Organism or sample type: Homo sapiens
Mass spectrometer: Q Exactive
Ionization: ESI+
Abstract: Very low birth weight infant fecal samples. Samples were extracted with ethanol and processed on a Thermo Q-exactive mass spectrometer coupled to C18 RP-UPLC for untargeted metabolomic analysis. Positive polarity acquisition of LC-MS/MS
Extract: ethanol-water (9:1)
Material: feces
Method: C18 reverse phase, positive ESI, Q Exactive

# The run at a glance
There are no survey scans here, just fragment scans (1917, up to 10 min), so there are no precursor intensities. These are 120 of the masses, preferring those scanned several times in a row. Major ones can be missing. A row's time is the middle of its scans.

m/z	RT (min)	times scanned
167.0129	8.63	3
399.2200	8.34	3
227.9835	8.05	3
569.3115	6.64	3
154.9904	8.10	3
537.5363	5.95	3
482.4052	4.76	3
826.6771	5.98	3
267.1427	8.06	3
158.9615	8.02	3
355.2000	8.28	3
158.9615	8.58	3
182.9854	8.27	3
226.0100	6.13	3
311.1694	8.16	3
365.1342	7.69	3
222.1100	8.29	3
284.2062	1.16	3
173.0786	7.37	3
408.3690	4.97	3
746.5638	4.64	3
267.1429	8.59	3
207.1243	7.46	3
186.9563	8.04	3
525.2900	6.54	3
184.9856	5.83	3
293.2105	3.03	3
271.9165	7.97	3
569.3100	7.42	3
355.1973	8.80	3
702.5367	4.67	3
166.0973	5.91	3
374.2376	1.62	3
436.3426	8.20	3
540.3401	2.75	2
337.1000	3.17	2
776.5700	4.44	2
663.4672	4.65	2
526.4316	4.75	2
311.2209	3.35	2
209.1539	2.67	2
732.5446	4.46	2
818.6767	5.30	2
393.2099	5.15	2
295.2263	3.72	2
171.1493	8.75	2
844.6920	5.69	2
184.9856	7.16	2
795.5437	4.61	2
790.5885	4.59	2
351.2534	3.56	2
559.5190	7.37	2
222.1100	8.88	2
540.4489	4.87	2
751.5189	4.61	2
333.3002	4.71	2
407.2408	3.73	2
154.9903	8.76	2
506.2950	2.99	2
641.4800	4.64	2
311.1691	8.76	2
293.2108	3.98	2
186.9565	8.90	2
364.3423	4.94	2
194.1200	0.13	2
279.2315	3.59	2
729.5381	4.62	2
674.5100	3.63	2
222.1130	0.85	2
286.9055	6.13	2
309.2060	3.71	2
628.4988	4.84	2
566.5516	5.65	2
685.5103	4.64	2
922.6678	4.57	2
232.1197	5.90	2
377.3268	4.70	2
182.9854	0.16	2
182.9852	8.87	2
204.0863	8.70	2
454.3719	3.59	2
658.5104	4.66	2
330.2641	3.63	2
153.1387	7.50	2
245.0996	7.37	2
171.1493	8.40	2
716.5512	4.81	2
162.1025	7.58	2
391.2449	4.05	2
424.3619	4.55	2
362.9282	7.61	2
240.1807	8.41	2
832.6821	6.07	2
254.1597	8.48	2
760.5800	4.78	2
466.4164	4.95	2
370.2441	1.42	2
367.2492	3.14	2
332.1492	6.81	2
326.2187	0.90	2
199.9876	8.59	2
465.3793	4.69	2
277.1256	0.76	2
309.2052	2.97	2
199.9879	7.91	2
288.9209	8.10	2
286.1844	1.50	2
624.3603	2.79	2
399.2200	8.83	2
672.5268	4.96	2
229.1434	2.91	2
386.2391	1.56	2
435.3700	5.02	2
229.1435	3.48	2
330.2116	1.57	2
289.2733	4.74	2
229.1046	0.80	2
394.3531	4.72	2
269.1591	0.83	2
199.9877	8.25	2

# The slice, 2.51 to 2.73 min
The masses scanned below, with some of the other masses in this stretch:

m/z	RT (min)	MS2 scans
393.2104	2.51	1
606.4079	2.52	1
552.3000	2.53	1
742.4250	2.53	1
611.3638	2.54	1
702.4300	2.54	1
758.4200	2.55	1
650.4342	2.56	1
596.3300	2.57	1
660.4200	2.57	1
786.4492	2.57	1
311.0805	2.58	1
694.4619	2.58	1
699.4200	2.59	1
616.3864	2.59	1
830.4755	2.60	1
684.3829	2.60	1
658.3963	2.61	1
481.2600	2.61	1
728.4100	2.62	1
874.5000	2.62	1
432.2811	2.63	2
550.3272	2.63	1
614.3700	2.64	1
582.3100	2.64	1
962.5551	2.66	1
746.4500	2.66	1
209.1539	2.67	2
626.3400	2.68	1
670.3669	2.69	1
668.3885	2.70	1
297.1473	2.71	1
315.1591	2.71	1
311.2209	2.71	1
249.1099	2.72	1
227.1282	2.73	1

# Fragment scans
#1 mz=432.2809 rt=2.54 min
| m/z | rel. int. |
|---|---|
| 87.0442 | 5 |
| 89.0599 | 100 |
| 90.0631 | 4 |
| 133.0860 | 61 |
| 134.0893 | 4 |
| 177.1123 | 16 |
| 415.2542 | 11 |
[M+NH4]+ of C18H38O10, probably Nonaethylene glycol, OCCOCCOCCOCCOCCOCCOCCOCCOCCO. Likely class: Organooxygen compounds.
Annotated peaks: 415.2542 = C18H39O10+ loss of NH3 | 89.0599 = C4H9O2+ | 87.0442 = C4H7O2+
Chance of each structure for C18H38O10 [M+NH4]+: Nonaethylene glycol, OCCOCCOCCOCCOCCOCCOCCOCCOCCO 88% | other 12%

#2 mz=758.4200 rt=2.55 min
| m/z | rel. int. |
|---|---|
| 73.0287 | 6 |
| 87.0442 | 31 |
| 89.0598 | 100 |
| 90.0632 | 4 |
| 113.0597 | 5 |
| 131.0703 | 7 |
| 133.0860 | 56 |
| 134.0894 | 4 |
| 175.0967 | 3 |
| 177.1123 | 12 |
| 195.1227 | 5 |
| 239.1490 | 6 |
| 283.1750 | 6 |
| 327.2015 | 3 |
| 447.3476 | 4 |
By mass alone: 89.0598 C4H9O2+, 87.0442 C4H7O2+, 73.0287 C3H5O2+. Possible markers: 89.0598 (polyethylene glycol unit). Formula: undetermined. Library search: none.

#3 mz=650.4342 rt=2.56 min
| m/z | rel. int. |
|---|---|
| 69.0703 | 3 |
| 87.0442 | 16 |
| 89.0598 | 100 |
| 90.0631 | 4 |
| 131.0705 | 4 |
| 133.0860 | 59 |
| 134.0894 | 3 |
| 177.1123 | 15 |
C29H64NO14+; most likely C29H60O14 as [M+NH4]+. No structure assigned.
Annotated peaks: 131.0705 = C6H11O3+ | 89.0598 = C4H9O2+ | 87.0442 = C4H7O2+

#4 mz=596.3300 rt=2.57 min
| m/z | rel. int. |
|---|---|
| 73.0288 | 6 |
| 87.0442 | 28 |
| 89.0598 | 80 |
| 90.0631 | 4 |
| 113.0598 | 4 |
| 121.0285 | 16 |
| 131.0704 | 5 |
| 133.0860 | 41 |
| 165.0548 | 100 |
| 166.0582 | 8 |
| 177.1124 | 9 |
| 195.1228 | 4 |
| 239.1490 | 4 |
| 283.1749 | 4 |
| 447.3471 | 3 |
C27H50NO13+; most likely C27H46O13 as [M+NH4]+. No structure assigned. Likely class: Benzene and substituted derivatives.
Annotated peaks: 239.1490 = C10H23O6+ | 195.1228 = C8H19O5+ | 165.0548 = C9H9O3+ | 131.0704 = C6H11O3+ | 121.0285 = C7H5O2+ | 113.0598 = C6H9O2+ | 89.0598 = C4H9O2+ | 87.0442 = C4H7O2+ | 73.0288 = C3H5O2+

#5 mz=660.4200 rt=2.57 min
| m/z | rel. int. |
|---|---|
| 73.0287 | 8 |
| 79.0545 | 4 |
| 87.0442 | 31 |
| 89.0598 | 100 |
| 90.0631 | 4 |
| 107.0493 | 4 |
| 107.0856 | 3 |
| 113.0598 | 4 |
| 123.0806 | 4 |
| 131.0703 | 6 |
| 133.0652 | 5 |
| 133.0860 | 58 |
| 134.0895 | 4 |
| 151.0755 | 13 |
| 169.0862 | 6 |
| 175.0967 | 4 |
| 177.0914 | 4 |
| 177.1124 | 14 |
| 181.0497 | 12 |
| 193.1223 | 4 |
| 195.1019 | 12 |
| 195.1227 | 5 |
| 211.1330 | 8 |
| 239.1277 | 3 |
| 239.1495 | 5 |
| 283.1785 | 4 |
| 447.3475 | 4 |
Tentative composition C30H62NO14+. This spectrum alone may not be enough to confirm it.
Annotated peaks: 447.3475 = C28H47O4+ | 239.1495 = C10H23O6+ | 211.1330 = C12H19O3+ | 195.1227 = C8H19O5+ | 195.1019 = C11H15O3+ | 193.1223 = C12H17O2+ | 181.0497 = C9H9O4+ | 177.0914 = C11H13O2+ | 169.0862 = C9H13O3+ | 151.0755 = C9H11O2+ | 133.0652 = C9H9O+ | 131.0703 = C6H11O3+ | 113.0598 = C6H9O2+ | 89.0598 = C4H9O2+ | 87.0442 = C4H7O2+ | 73.0287 = C3H5O2+

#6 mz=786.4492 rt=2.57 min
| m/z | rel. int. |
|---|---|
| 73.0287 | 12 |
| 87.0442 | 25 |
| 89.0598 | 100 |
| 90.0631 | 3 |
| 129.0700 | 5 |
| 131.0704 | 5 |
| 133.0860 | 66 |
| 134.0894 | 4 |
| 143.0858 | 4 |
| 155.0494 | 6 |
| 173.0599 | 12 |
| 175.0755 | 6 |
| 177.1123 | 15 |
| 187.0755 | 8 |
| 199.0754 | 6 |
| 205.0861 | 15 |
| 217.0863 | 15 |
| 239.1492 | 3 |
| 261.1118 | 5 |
By mass alone: 129.0700 C10H9+, 89.0598 C4H9O2+, 87.0442 C4H7O2+, 73.0287 C3H5O2+. Possible markers: 89.0598 (polyethylene glycol unit). Formula: undetermined. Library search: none.

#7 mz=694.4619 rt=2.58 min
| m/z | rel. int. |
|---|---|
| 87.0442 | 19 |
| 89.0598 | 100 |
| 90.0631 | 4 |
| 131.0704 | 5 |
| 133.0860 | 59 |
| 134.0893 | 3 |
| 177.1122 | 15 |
C31H68NO15+; most likely C31H64O15 as [M+NH4]+. No structure assigned. Likely class: Organooxygen compounds.
Annotated peaks: 131.0704 = C6H11O3+ | 89.0598 = C4H9O2+ | 87.0442 = C4H7O2+

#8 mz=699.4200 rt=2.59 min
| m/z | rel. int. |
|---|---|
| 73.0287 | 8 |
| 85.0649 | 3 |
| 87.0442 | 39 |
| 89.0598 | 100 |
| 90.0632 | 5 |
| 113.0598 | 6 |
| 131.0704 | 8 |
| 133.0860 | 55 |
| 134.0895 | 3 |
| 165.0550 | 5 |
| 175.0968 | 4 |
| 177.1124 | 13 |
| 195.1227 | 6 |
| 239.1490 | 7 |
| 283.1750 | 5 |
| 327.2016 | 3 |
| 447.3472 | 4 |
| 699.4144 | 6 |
Comes out with scan 7, and the two masses fit one molecule, C31H64O15, as [M+NH4]+ there and [M+Na]+ here. Without that clue: By mass alone: 89.0598 C4H9O2+, 87.0442 C4H7O2+, 73.0287 C3H5O2+. Possible markers: 89.0598 (polyethylene glycol unit). Formula: undetermined. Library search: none.

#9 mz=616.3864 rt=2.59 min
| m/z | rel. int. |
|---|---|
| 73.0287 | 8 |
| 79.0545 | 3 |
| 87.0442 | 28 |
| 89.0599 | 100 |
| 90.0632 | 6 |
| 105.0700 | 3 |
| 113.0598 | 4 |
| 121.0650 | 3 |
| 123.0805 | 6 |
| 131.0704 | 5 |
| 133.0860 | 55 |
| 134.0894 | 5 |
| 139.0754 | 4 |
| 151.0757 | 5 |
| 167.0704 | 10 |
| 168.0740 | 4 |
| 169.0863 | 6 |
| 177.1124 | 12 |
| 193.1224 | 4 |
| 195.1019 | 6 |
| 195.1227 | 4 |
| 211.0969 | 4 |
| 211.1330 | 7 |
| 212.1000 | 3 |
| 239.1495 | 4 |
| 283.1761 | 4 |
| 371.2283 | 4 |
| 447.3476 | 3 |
By mass alone: 89.0599 C4H9O2+, 87.0442 C4H7O2+, 73.0287 C3H5O2+. Possible markers: 89.0599 (polyethylene glycol unit). Tentative formulas, best first: C35H54NO8+, score 0.21. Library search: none.

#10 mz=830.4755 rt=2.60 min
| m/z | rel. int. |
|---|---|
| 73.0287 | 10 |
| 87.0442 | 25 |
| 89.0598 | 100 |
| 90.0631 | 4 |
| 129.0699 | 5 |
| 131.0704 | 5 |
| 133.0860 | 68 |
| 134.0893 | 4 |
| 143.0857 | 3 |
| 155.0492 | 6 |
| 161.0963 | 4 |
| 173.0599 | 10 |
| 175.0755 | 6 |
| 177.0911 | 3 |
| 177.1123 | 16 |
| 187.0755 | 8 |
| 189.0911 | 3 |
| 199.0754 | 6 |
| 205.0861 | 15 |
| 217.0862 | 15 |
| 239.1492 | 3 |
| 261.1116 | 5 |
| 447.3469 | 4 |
By mass alone: 129.0699 C10H9+, 89.0598 C4H9O2+, 87.0442 C4H7O2+, 73.0287 C3H5O2+. Possible markers: 89.0598 (polyethylene glycol unit). Formula: undetermined. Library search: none.

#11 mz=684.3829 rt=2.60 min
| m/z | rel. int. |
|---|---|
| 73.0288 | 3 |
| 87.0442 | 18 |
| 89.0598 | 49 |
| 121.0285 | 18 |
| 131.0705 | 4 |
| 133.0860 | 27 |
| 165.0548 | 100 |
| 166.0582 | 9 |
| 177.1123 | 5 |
By mass alone: 89.0598 C4H9O2+, 87.0442 C4H7O2+. Possible markers: 89.0598 (polyethylene glycol unit). Formula: undetermined. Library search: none.

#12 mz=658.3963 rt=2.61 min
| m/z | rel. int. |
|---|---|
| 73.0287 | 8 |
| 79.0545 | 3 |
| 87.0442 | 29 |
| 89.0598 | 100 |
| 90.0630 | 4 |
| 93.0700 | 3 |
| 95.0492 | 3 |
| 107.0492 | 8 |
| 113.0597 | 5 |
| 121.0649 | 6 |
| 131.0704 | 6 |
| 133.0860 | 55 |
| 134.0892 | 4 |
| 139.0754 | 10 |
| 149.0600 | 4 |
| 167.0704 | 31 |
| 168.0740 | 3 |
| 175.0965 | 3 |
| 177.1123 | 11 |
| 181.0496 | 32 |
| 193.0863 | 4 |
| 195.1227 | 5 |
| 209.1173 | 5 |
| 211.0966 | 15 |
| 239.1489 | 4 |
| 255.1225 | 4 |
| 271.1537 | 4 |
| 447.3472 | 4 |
By mass alone: 89.0598 C4H9O2+, 87.0442 C4H7O2+, 73.0287 C3H5O2+. Possible markers: 89.0598 (polyethylene glycol unit). Tentative formulas, best first: C37H56NO9+, score 0.10. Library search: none.

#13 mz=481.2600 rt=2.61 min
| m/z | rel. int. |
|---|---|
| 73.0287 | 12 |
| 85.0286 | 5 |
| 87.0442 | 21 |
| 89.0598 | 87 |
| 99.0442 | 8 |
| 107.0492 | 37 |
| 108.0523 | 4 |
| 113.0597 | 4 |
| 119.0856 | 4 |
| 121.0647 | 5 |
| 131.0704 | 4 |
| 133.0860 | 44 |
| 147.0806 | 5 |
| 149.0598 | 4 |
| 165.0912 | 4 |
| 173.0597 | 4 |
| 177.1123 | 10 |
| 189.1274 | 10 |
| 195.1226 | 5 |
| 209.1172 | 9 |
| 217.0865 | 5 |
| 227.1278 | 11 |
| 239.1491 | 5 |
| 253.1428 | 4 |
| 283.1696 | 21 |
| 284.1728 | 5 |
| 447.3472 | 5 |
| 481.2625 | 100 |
[M+NH4]+ of C25H34O8; a weak lead is OCC1OC(OC(CCCCc2ccc(O)cc2)CCc2ccc(O)cc2)C(O)C(O)C1O or something close to it. What was isolated is the M+1 isotope of that ion.

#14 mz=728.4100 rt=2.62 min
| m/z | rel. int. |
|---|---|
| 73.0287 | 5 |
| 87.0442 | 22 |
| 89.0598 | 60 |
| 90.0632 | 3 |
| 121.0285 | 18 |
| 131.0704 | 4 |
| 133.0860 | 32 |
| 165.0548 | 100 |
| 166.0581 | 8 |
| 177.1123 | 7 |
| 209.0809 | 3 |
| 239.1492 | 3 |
C33H62NO16+; most likely C33H58O16 as [M+NH4]+. No structure assigned. Likely class: Benzene and substituted derivatives.
Annotated peaks: 165.0548 = C9H9O3+ | 121.0285 = C7H5O2+ | 89.0598 = C4H9O2+ | 87.0442 = C4H7O2+ | 73.0287 = C3H5O2+

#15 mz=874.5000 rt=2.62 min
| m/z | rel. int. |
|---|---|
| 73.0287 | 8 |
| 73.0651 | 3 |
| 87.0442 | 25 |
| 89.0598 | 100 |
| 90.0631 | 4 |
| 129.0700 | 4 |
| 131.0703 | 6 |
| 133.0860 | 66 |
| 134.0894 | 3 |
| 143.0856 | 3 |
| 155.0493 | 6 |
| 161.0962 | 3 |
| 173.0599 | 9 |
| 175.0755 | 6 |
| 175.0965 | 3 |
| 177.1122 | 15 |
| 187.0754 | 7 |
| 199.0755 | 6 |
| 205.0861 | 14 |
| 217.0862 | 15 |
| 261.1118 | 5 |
By mass alone: 89.0598 C4H9O2+, 87.0442 C4H7O2+, 73.0287 C3H5O2+. Possible markers: 89.0598 (polyethylene glycol unit). Formula: undetermined. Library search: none.

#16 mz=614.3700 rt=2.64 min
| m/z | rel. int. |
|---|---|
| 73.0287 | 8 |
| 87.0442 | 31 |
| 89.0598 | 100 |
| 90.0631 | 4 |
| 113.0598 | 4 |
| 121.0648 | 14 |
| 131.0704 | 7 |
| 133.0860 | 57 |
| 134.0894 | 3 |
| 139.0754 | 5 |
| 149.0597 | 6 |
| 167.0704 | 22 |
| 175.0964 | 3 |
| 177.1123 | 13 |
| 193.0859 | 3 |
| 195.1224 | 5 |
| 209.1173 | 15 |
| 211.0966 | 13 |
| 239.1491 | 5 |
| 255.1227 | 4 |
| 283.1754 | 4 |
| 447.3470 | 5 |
By mass alone: 89.0598 C4H9O2+, 87.0442 C4H7O2+, 73.0287 C3H5O2+. Possible markers: 89.0598 (polyethylene glycol unit). Tentative formulas, best first: C35H52NO8+, score 0.18. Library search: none.

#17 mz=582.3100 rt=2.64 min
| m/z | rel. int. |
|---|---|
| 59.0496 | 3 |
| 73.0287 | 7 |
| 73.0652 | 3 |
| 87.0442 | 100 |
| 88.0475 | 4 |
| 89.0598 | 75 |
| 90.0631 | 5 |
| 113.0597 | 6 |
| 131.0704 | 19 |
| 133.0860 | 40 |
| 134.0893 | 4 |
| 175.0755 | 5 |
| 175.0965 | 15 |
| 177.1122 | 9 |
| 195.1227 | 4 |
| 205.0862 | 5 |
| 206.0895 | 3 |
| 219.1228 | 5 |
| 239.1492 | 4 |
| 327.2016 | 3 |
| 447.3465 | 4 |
Tentative composition C26H48NO13+.
Annotated peaks: 239.1492 = C10H23O6+ | 219.1228 = C10H19O5+ | 205.0862 = C12H13O3+ | 195.1227 = C8H19O5+ | 175.0965 = C8H15O4+ | 175.0755 = C11H11O2+ | 131.0704 = C6H11O3+ | 113.0597 = C6H9O2+ | 89.0598 = C4H9O2+ | 87.0442 = C4H7O2+ | 73.0287 = C3H5O2+

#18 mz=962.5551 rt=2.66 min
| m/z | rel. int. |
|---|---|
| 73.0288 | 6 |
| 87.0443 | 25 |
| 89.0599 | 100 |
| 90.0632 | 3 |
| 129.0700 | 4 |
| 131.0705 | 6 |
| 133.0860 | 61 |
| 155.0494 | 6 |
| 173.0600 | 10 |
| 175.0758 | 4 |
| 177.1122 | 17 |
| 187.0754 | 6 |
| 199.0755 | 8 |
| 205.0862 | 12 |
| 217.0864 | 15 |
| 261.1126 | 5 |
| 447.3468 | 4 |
By mass alone: 89.0599 C4H9O2+, 87.0443 C4H7O2+, 73.0288 C3H5O2+. Possible markers: 89.0599 (polyethylene glycol unit). Formula: undetermined. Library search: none.

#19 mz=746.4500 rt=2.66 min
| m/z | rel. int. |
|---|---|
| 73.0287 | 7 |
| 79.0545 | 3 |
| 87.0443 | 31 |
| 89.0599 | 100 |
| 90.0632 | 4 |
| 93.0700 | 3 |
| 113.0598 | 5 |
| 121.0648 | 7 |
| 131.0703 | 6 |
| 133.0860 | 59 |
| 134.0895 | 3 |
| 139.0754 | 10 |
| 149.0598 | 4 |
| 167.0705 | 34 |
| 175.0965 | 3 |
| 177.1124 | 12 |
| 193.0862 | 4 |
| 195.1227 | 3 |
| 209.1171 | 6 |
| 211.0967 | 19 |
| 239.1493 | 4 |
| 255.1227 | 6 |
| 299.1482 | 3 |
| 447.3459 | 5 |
By mass alone: 89.0599 C4H9O2+, 87.0443 C4H7O2+, 73.0287 C3H5O2+. Possible markers: 89.0599 (polyethylene glycol unit). Formula: undetermined. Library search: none.

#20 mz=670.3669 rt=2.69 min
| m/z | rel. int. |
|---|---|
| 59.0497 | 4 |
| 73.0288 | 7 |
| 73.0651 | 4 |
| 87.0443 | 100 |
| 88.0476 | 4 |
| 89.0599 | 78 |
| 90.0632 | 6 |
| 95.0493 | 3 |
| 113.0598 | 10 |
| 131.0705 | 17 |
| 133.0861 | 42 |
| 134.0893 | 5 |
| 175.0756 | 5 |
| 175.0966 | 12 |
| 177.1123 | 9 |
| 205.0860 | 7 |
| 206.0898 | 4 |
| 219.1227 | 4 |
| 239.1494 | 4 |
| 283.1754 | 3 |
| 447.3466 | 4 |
By mass alone: 89.0599 C4H9O2+, 87.0443 C4H7O2+, 73.0288 C3H5O2+. Possible markers: 89.0599 (polyethylene glycol unit). Tentative formulas, best first: C30H56NO15+, score 0.18. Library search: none.

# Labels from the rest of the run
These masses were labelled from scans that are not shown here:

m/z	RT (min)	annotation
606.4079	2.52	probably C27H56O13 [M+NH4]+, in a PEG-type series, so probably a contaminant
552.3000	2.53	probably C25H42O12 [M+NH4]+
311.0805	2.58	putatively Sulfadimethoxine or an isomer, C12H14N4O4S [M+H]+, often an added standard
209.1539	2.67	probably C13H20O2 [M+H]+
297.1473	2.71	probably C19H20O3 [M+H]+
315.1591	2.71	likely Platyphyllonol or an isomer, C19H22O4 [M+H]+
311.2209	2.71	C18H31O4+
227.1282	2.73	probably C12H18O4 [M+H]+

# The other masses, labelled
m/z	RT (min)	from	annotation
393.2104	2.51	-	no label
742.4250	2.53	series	probably a PEG-type polymer or detergent, in a series 44.026 Da apart in neutral mass
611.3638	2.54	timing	probably [M+Na]+ of the molecule that gives 606.4079 (C27H56O13), in a PEG-type series, so probably a contaminant
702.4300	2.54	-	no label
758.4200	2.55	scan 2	no label
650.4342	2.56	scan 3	probably C29H60O14 [M+NH4]+, in a PEG-type series, so probably a contaminant
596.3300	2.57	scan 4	probably C27H46O13 [M+NH4]+
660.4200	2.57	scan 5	tentatively C30H62NO14+
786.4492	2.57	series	probably a PEG-type polymer or detergent, in a series 44.026 Da apart in neutral mass
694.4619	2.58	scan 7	probably C31H64O15 [M+NH4]+, in a PEG-type series, so probably a contaminant
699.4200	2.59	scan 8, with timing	probably [M+Na]+ of the molecule that gives 694.4619 (C31H64O15), in a PEG-type series, so probably a contaminant
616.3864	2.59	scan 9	no label
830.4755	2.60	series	probably a PEG-type polymer or detergent, in a series 44.026 Da apart in neutral mass
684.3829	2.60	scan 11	no label
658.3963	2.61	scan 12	no label
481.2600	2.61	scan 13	perhaps an isotope peak of C25H38NO8+
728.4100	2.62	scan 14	probably C33H58O16 [M+NH4]+
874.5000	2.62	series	probably a PEG-type polymer or detergent, in a series 44.026 Da apart in neutral mass
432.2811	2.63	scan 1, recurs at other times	likely Nonaethylene glycol, C18H38O10 [M+NH4]+, usually a lab contaminant (perhaps background, or a peak's tail)
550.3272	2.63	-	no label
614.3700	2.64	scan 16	no label
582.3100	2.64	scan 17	tentatively C26H48NO13+
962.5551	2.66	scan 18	no label
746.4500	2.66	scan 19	no label
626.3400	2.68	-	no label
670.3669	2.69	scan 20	no label
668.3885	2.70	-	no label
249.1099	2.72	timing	probably [M+Na]+ of the molecule that gives 227.1282 (C12H18O4)

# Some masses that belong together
- At 2.52 min, 2 masses probably come from one molecule, C27H56O13, in a PEG-type series, so probably a contaminant: 606.4079 [M+NH4]+ and 611.3638 [M+Na]+.
- At 2.58 min, 2 masses probably come from one molecule, C31H64O15, in a PEG-type series, so probably a contaminant: 694.4619 [M+NH4]+ and 699.4200 [M+Na]+.
- At 2.73 min, 2 masses probably come from one molecule, C12H18O4: 227.1282 [M+H]+ and 249.1099 [M+Na]+.